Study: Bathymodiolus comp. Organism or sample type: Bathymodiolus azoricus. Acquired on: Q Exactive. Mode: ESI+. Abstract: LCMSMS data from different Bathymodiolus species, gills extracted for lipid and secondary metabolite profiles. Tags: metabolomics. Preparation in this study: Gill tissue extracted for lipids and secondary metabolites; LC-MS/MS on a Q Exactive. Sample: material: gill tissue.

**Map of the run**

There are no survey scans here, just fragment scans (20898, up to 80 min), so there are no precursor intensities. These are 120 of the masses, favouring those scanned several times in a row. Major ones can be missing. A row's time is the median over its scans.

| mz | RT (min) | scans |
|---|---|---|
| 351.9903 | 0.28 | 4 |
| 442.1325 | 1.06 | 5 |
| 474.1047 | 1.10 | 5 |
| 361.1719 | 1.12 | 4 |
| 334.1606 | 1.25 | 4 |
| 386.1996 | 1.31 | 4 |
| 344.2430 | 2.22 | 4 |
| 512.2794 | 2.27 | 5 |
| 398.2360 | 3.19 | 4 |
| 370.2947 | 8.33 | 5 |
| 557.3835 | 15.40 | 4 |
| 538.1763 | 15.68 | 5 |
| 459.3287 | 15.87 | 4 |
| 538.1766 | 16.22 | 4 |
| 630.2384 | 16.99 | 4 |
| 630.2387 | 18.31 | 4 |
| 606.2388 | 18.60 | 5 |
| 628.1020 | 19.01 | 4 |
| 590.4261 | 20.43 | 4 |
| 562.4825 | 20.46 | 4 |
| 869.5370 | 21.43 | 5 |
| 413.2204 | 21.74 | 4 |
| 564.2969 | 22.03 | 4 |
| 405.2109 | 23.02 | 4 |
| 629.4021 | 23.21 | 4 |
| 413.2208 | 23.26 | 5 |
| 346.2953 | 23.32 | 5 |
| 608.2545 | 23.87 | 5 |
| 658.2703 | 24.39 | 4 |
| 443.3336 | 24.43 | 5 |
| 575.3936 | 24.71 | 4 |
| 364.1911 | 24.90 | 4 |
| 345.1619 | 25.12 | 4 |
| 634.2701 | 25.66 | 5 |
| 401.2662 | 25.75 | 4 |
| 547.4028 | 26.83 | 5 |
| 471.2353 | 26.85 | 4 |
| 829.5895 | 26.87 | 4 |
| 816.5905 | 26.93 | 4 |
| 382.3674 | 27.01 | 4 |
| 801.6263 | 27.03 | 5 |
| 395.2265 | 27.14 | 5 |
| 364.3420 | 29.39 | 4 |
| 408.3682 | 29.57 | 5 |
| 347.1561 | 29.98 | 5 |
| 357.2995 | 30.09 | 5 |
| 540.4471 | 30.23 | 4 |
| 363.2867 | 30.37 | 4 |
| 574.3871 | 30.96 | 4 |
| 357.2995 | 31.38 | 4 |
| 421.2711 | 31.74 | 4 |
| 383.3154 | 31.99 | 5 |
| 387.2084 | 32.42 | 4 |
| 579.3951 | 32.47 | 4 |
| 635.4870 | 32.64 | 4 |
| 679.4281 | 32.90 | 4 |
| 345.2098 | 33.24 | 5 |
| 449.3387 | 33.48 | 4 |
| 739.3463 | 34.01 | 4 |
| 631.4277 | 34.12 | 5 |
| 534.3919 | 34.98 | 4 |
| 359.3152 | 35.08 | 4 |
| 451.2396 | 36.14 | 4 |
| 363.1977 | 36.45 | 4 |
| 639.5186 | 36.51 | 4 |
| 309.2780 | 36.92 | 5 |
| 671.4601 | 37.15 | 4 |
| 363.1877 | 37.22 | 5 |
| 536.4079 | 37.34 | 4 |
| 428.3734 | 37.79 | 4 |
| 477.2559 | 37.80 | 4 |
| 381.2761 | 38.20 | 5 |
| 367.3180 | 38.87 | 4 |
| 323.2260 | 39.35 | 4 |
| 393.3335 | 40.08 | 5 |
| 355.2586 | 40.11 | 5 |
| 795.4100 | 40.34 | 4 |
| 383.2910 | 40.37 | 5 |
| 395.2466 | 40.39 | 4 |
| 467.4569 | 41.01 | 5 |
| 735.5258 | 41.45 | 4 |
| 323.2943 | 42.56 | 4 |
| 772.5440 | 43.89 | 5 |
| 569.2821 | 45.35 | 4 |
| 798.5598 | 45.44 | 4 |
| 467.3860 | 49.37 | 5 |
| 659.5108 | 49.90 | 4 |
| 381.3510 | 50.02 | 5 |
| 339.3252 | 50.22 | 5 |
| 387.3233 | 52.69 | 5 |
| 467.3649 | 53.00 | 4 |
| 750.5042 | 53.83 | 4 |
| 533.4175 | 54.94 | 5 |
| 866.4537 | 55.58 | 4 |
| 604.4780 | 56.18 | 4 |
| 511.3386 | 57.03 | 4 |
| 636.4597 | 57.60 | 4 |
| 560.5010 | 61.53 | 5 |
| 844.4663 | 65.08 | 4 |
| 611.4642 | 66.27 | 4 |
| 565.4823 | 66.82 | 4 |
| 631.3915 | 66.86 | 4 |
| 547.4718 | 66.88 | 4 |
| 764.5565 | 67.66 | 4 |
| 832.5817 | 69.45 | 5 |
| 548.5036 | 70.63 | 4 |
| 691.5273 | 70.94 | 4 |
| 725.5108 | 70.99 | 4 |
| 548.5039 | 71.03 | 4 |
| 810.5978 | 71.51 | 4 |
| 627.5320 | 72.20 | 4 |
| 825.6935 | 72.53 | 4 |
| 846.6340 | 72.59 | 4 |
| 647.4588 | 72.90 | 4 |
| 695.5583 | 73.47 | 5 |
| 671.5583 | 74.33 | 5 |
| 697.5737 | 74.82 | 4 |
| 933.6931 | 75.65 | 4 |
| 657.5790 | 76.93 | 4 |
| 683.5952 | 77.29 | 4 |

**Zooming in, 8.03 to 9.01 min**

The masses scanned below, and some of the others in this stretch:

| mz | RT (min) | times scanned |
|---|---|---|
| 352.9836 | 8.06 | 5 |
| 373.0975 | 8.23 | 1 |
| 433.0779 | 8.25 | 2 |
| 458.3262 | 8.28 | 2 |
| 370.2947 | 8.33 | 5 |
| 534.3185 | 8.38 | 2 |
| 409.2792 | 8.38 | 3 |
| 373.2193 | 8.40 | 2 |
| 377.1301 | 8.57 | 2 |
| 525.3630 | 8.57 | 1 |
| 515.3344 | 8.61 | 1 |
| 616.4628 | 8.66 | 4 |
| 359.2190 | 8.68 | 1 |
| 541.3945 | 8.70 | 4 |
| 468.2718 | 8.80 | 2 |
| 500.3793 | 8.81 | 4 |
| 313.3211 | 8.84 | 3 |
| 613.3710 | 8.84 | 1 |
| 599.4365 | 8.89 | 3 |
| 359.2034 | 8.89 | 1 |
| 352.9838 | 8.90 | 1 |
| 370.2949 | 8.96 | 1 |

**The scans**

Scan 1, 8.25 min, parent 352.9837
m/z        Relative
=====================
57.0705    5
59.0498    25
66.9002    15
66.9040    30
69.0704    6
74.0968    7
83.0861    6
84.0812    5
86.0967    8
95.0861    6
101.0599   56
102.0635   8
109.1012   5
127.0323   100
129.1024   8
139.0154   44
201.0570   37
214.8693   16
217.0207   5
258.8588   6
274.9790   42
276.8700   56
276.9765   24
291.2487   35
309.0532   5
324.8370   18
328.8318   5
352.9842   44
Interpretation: By mass alone: 129.1024 C6H13N2O+, 109.1012 C8H13+, 101.0599 C5H9O2+, 95.0861 C7H11+, 86.0967 C5H12N+, 84.0812 C5H10N+, 83.0861 C6H11+, 74.0968 C4H12N+, 69.0704 C5H9+, 59.0498 C3H7O+, 57.0705 C4H9+.

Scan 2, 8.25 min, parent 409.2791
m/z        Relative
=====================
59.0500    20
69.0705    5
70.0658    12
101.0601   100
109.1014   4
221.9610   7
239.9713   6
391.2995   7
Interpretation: By mass alone: 101.0601 C5H9O2+, 70.0658 C4H8N+, 69.0705 C5H9+, 59.0500 C3H7O+.

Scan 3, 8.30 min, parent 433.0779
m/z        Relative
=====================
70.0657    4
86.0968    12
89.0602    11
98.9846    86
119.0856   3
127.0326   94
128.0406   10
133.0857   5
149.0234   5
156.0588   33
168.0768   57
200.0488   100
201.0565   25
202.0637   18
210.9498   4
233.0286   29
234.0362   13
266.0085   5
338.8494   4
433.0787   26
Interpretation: Ion C14H21N6O4S3+, likely [M+H]+ of C14H20N6O4S3; structure open.
Ranked candidates for C14H20N6O4S3 [M+H]+:
  Cn1cnc(SSSc2ncn(C)c2CC(N)C(=O)O)c1CC(N)C(=O)O (in silico): 19%
  none of these: 81%
Fragment ions:
  m/z 86.0968 C5H12N+
  m/z 127.0326 C5H7N2S+
  m/z 149.0234 C8H5O3+
  m/z 156.0588 C6H10N3S+
  m/z 168.0768 C7H10N3O2+
  m/z 200.0488 C7H10N3O2S+
  m/z 234.0362 C7H12N3O2S2+
  m/z 266.0085 C7H12N3O2S3+
  m/z 433.0787 C14H21N6O4S3+ (precursor)

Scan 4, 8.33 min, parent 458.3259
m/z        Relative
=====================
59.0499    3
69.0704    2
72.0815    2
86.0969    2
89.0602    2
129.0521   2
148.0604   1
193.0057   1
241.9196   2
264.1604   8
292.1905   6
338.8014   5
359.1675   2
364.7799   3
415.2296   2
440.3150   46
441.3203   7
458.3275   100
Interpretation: Composition C28H44NO4+; not identified further.

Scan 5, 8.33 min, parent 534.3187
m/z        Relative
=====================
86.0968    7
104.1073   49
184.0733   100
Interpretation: Probably PC 18:2, C26H48NO8P, as [M+H]+.
Fragment ions:
  m/z 86.0968 C5H12N+
  m/z 104.1073 C5H14NO+
  m/z 184.0733 C5H15NO4P+

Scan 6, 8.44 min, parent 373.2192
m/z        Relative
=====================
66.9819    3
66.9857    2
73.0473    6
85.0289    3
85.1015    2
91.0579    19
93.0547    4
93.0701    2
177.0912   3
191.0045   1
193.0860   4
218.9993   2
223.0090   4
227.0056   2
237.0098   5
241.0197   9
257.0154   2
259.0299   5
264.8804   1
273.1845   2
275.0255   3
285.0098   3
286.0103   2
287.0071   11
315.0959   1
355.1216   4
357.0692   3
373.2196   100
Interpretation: By mass alone: 93.0701 C7H9+, 93.0547 C3H9O3+, 85.1015 C6H13+, 85.0289 C4H5O2+.

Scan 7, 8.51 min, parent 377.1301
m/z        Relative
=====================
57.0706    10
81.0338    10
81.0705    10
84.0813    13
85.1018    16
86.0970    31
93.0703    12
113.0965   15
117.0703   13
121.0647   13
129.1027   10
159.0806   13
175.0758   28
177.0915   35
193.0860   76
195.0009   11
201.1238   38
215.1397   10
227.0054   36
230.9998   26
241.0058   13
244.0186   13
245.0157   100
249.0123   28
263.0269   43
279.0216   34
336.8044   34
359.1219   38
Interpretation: Mass differences fit H2O to 359.1219. Ranked ion formulas (unconfirmed): C13H21N4O9+ 0.67; C19H19F2N2O4+ 0.08. If right, neutral C13H20N4O9, [M+H]+. Assuming C13H21N4O9+: assigned product ions: 359.1219 C13H19N4O8+, 279.0216 C6H7N4O9+, 263.0269 C6H7N4O8+, 245.0157 C6H5N4O7+, 230.9998 C5H3N4O7+, 215.1397 C10H19N2O3+, 201.1238 C9H17N2O3+, 193.0860 C11H13O3+, 177.0915 C11H13O2+, 175.0758 C11H11O2+, 159.0806 C11H11O+, 129.1027 C6H13N2O+, 121.0647 C8H9O+, 117.0703 C9H9+, 113.0965 C7H13O+, 93.0703 C7H9+, 86.0970 C5H12N+, 85.1018 C6H13+, 84.0813 C5H10N+, 81.0705 C6H9+, 81.0338 C5H5O+, 57.0706 C4H9+.

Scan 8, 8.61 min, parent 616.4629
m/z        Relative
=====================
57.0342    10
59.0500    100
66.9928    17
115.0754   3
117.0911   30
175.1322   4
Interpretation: Tentatively PPG (10), CC(O)COC(C)COC(C)COC(C)COC(C)COC(C)COC(C)COC(C)COC(C)COC(C)CO (C30H62O11, [M+NH4]+). Likely class: Organooxygen compounds.
Ranked candidates for C30H62O11 [M+NH4]+:
  PPG (10), CC(O)COC(C)COC(C)COC(C)COC(C)COC(C)COC(C)COC(C)COC(C)COC(C)CO: 57%
  CC(O)COC(C)COC(C)COC(C)COC(C)COCC(C)OCC(C)OCC(C)OCC(C)OCC(C)O: 6%
  none of these: 37%
Fragment ions:
  m/z 57.0342 C3H5O+
  m/z 59.0500 C3H7O+
  m/z 117.0911 C6H13O2+

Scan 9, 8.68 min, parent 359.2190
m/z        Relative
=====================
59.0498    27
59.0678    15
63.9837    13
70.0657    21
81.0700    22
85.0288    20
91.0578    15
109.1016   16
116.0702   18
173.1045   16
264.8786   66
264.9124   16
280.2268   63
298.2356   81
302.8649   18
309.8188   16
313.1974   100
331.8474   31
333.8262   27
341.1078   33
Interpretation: By mass alone: 109.1016 C8H13+, 85.0288 C4H5O2+, 81.0700 C6H9+, 70.0657 C4H8N+, 59.0498 C3H7O+. Commonly read as 70.0657 (proline immonium), though other structures fit.

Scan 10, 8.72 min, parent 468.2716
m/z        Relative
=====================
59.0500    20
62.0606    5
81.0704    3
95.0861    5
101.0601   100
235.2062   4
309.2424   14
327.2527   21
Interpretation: Tentative composition C21H43NO8P+. Likely class: Glycerophospholipids.
Fragment ions:
  m/z 59.0500 C3H7O+
  m/z 62.0606 C2H8NO+
  m/z 95.0861 C7H11+
  m/z 101.0601 C5H9O2+
  m/z 309.2424 C19H33O3+
  m/z 327.2527 C19H35O4+

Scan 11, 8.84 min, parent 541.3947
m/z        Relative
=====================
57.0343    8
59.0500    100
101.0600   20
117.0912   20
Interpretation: Likely PPG (9), CC(O)COC(C)COC(C)COC(C)COC(C)COC(C)COC(C)COC(C)COC(C)CO (C27H56O10, [M+H]+). Likely class: Organooxygen compounds.
Ranked candidates for C27H56O10 [M+H]+:
  PPG (9), CC(O)COC(C)COC(C)COC(C)COC(C)COC(C)COC(C)COC(C)COC(C)CO: 71%
  none of these: 29%
Fragment ions:
  m/z 57.0343 C3H5O+
  m/z 59.0500 C3H7O+
  m/z 101.0600 C5H9O2+
  m/z 117.0912 C6H13O2+

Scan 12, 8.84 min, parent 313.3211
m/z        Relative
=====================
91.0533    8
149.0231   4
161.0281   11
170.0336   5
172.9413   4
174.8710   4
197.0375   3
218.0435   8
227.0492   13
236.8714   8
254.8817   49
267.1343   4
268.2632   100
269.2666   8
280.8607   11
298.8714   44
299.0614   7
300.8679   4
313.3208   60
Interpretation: Likely N-[3-(dimethylamino)propyl]tetradecanamide, CCCCCCCCCCCCCC(=O)NCCCN(C)C or a close isomer (C19H40N2O, [M+H]+).

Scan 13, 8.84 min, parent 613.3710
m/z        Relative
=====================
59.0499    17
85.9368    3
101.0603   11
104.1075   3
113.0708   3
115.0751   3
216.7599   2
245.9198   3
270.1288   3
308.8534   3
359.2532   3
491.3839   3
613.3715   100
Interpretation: By mass alone: 113.0708 C5H9N2O+, 104.1075 C5H14NO+, 101.0603 C5H9O2+, 59.0499 C3H7O+. Commonly read as 104.1075 (choline), though other structures fit.

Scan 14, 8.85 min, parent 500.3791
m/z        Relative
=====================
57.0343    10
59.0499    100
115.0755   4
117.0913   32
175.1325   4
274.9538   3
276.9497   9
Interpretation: Likely PPG (8), CC(O)COC(C)COC(C)COC(C)COC(C)COC(C)COC(C)COC(C)CO (C24H50O9, [M+NH4]+). Likely class: Organooxygen compounds.
Ranked candidates for C24H50O9 [M+NH4]+:
  PPG (8), CC(O)COC(C)COC(C)COC(C)COC(C)COC(C)COC(C)COC(C)CO: 71%
  CC(O)COC(C)COC(C)COC(C)COCC(C)OCC(C)OCC(C)OCC(C)O: 6%
  none of these: 23%
Fragment ions:
  m/z 57.0343 C3H5O+
  m/z 59.0499 C3H7O+
  m/z 117.0913 C6H13O2+

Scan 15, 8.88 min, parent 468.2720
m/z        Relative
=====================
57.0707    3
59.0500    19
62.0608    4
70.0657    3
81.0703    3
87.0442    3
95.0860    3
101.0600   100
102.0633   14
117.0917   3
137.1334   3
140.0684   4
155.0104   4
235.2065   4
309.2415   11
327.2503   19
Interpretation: Tentative composition C21H43NO8P+.
Fragment ions:
  m/z 59.0500 C3H7O+
  m/z 62.0608 C2H8NO+
  m/z 101.0600 C5H9O2+
  m/z 235.2065 C16H27O+

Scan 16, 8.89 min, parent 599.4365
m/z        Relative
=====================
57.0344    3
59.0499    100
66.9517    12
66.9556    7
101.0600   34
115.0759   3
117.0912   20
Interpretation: [M+H]+ of C30H62O11; a weak lead is CC(O)COC(C)COC(C)COC(C)COC(C)COCC(C)OCC(C)OCC(C)OCC(C)OCC(C)O or something close to it. Likely class: Organooxygen compounds.
Fragment ions:
  m/z 59.0499 C3H7O+
  m/z 101.0600 C5H9O2+
  m/z 117.0912 C6H13O2+

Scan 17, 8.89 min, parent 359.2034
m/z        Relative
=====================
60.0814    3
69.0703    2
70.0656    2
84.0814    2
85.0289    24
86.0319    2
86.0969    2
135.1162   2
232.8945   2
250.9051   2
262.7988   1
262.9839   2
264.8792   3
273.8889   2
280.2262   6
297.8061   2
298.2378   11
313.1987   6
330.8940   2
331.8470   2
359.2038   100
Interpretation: Mass differences fit CH2O2 to 313.1987. By mass alone: 86.0969 C5H12N+, 85.0289 C4H5O2+, 84.0814 C5H10N+, 70.0656 C4H8N+, 69.0703 C5H9+, 60.0814 C3H10N+. Commonly read as 85.0289 (the acylcarnitine marker), though other structures fit.

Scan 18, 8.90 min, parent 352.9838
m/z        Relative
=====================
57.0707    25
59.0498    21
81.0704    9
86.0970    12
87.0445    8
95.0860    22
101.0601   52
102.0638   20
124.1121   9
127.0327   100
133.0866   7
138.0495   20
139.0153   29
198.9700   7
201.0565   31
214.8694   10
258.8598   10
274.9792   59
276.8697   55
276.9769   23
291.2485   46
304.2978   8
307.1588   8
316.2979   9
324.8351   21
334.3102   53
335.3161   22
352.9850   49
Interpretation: By mass alone: 133.0866 C6H13O3+, 124.1121 C8H14N+, 101.0601 C5H9O2+, 95.0860 C7H11+, 87.0445 C4H7O2+, 86.0970 C5H12N+, 81.0704 C6H9+, 59.0498 C3H7O+, 57.0707 C4H9+.

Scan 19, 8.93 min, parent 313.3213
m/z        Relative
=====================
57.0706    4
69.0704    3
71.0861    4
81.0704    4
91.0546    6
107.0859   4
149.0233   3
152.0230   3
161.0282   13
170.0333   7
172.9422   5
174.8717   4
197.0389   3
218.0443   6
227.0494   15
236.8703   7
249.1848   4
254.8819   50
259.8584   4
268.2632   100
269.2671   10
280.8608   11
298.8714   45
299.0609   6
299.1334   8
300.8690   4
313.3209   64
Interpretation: Ion C19H41N2O+, likely [M+H]+ of C19H40N2O; structure open.

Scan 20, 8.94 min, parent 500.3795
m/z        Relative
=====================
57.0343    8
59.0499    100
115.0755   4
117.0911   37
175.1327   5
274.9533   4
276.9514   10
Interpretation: Likely PPG (8), CC(O)COC(C)COC(C)COC(C)COC(C)COC(C)COC(C)COC(C)CO (C24H50O9, [M+NH4]+).
Ranked candidates for C24H50O9 [M+NH4]+:
  PPG (8), CC(O)COC(C)COC(C)COC(C)COC(C)COC(C)COC(C)COC(C)CO: 71%
  CC(O)COC(C)COC(C)COC(C)COCC(C)OCC(C)OCC(C)OCC(C)O: 6%
  none of these: 23%
Fragment ions:
  m/z 57.0343 C3H5O+
  m/z 59.0499 C3H7O+
  m/z 117.0911 C6H13O2+
  m/z 175.1327 C9H19O3+

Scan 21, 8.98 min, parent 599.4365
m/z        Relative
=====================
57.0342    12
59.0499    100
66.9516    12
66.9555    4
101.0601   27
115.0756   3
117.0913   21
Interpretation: [M+H]+ of C30H62O11; a weak lead is CC(O)COC(C)COC(C)COC(C)COC(C)COCC(C)OCC(C)OCC(C)OCC(C)OCC(C)O or something close to it. Likely class: Organooxygen compounds.
Fragment ions:
  m/z 57.0342 C3H5O+
  m/z 59.0499 C3H7O+
  m/z 101.0601 C5H9O2+
  m/z 117.0913 C6H13O2+

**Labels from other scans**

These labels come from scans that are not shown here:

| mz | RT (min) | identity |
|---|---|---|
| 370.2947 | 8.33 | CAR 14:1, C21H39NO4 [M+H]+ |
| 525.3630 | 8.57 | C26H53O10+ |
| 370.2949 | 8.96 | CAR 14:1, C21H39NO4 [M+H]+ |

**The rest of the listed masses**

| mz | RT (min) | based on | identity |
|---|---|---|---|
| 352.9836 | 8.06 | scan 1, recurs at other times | not assigned (perhaps background, or a peak's tail) |
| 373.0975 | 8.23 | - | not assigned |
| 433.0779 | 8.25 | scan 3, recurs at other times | probably C14H20N6O4S3 [M+H]+ (perhaps background, or a peak's tail) |
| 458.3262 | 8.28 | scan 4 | probably C28H44NO4+ |
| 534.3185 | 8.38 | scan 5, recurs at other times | likely PC 18:2, C26H48NO8P [M+H]+ (perhaps background, or a peak's tail) |
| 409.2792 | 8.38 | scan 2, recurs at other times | not assigned (perhaps background, or a peak's tail) |
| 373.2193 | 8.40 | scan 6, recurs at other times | not assigned (perhaps background, or a peak's tail) |
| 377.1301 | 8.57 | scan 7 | not assigned |
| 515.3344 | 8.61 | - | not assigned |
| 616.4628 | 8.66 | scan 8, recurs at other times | tentatively PPG (10), C30H62O11 [M+NH4]+, usually a lab contaminant (perhaps background, or a peak's tail) |
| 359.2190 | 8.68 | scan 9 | not assigned |
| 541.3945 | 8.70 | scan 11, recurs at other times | likely PPG (9), C27H56O10 [M+H]+, usually a lab contaminant (perhaps background, or a peak's tail) |
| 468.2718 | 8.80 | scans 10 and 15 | tentatively C21H43NO8P+ |
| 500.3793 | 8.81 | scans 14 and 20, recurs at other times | likely PPG (8), C24H50O9 [M+NH4]+, usually a lab contaminant (perhaps background, or a peak's tail) |
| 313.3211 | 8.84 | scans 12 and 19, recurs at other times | likely N-[3-(dimethylamino)propyl]tetradecanamide or an isomer, C19H40N2O [M+H]+, usually a lab contaminant (perhaps background, or a peak's tail) |
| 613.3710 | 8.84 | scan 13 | not assigned |
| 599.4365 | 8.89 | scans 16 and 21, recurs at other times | tentatively CC(O)COC(C)COC(C)COC(C)COC(C)COCC(C)OCC(C)OCC(C)OCC(C)OCC(C)O or an isomer, C30H62O11 [M+H]+, usually a lab contaminant (perhaps background, or a peak's tail) |
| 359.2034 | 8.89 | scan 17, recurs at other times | not assigned (perhaps background, or a peak's tail) |
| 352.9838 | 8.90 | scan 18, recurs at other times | not assigned (perhaps background, or a peak's tail) |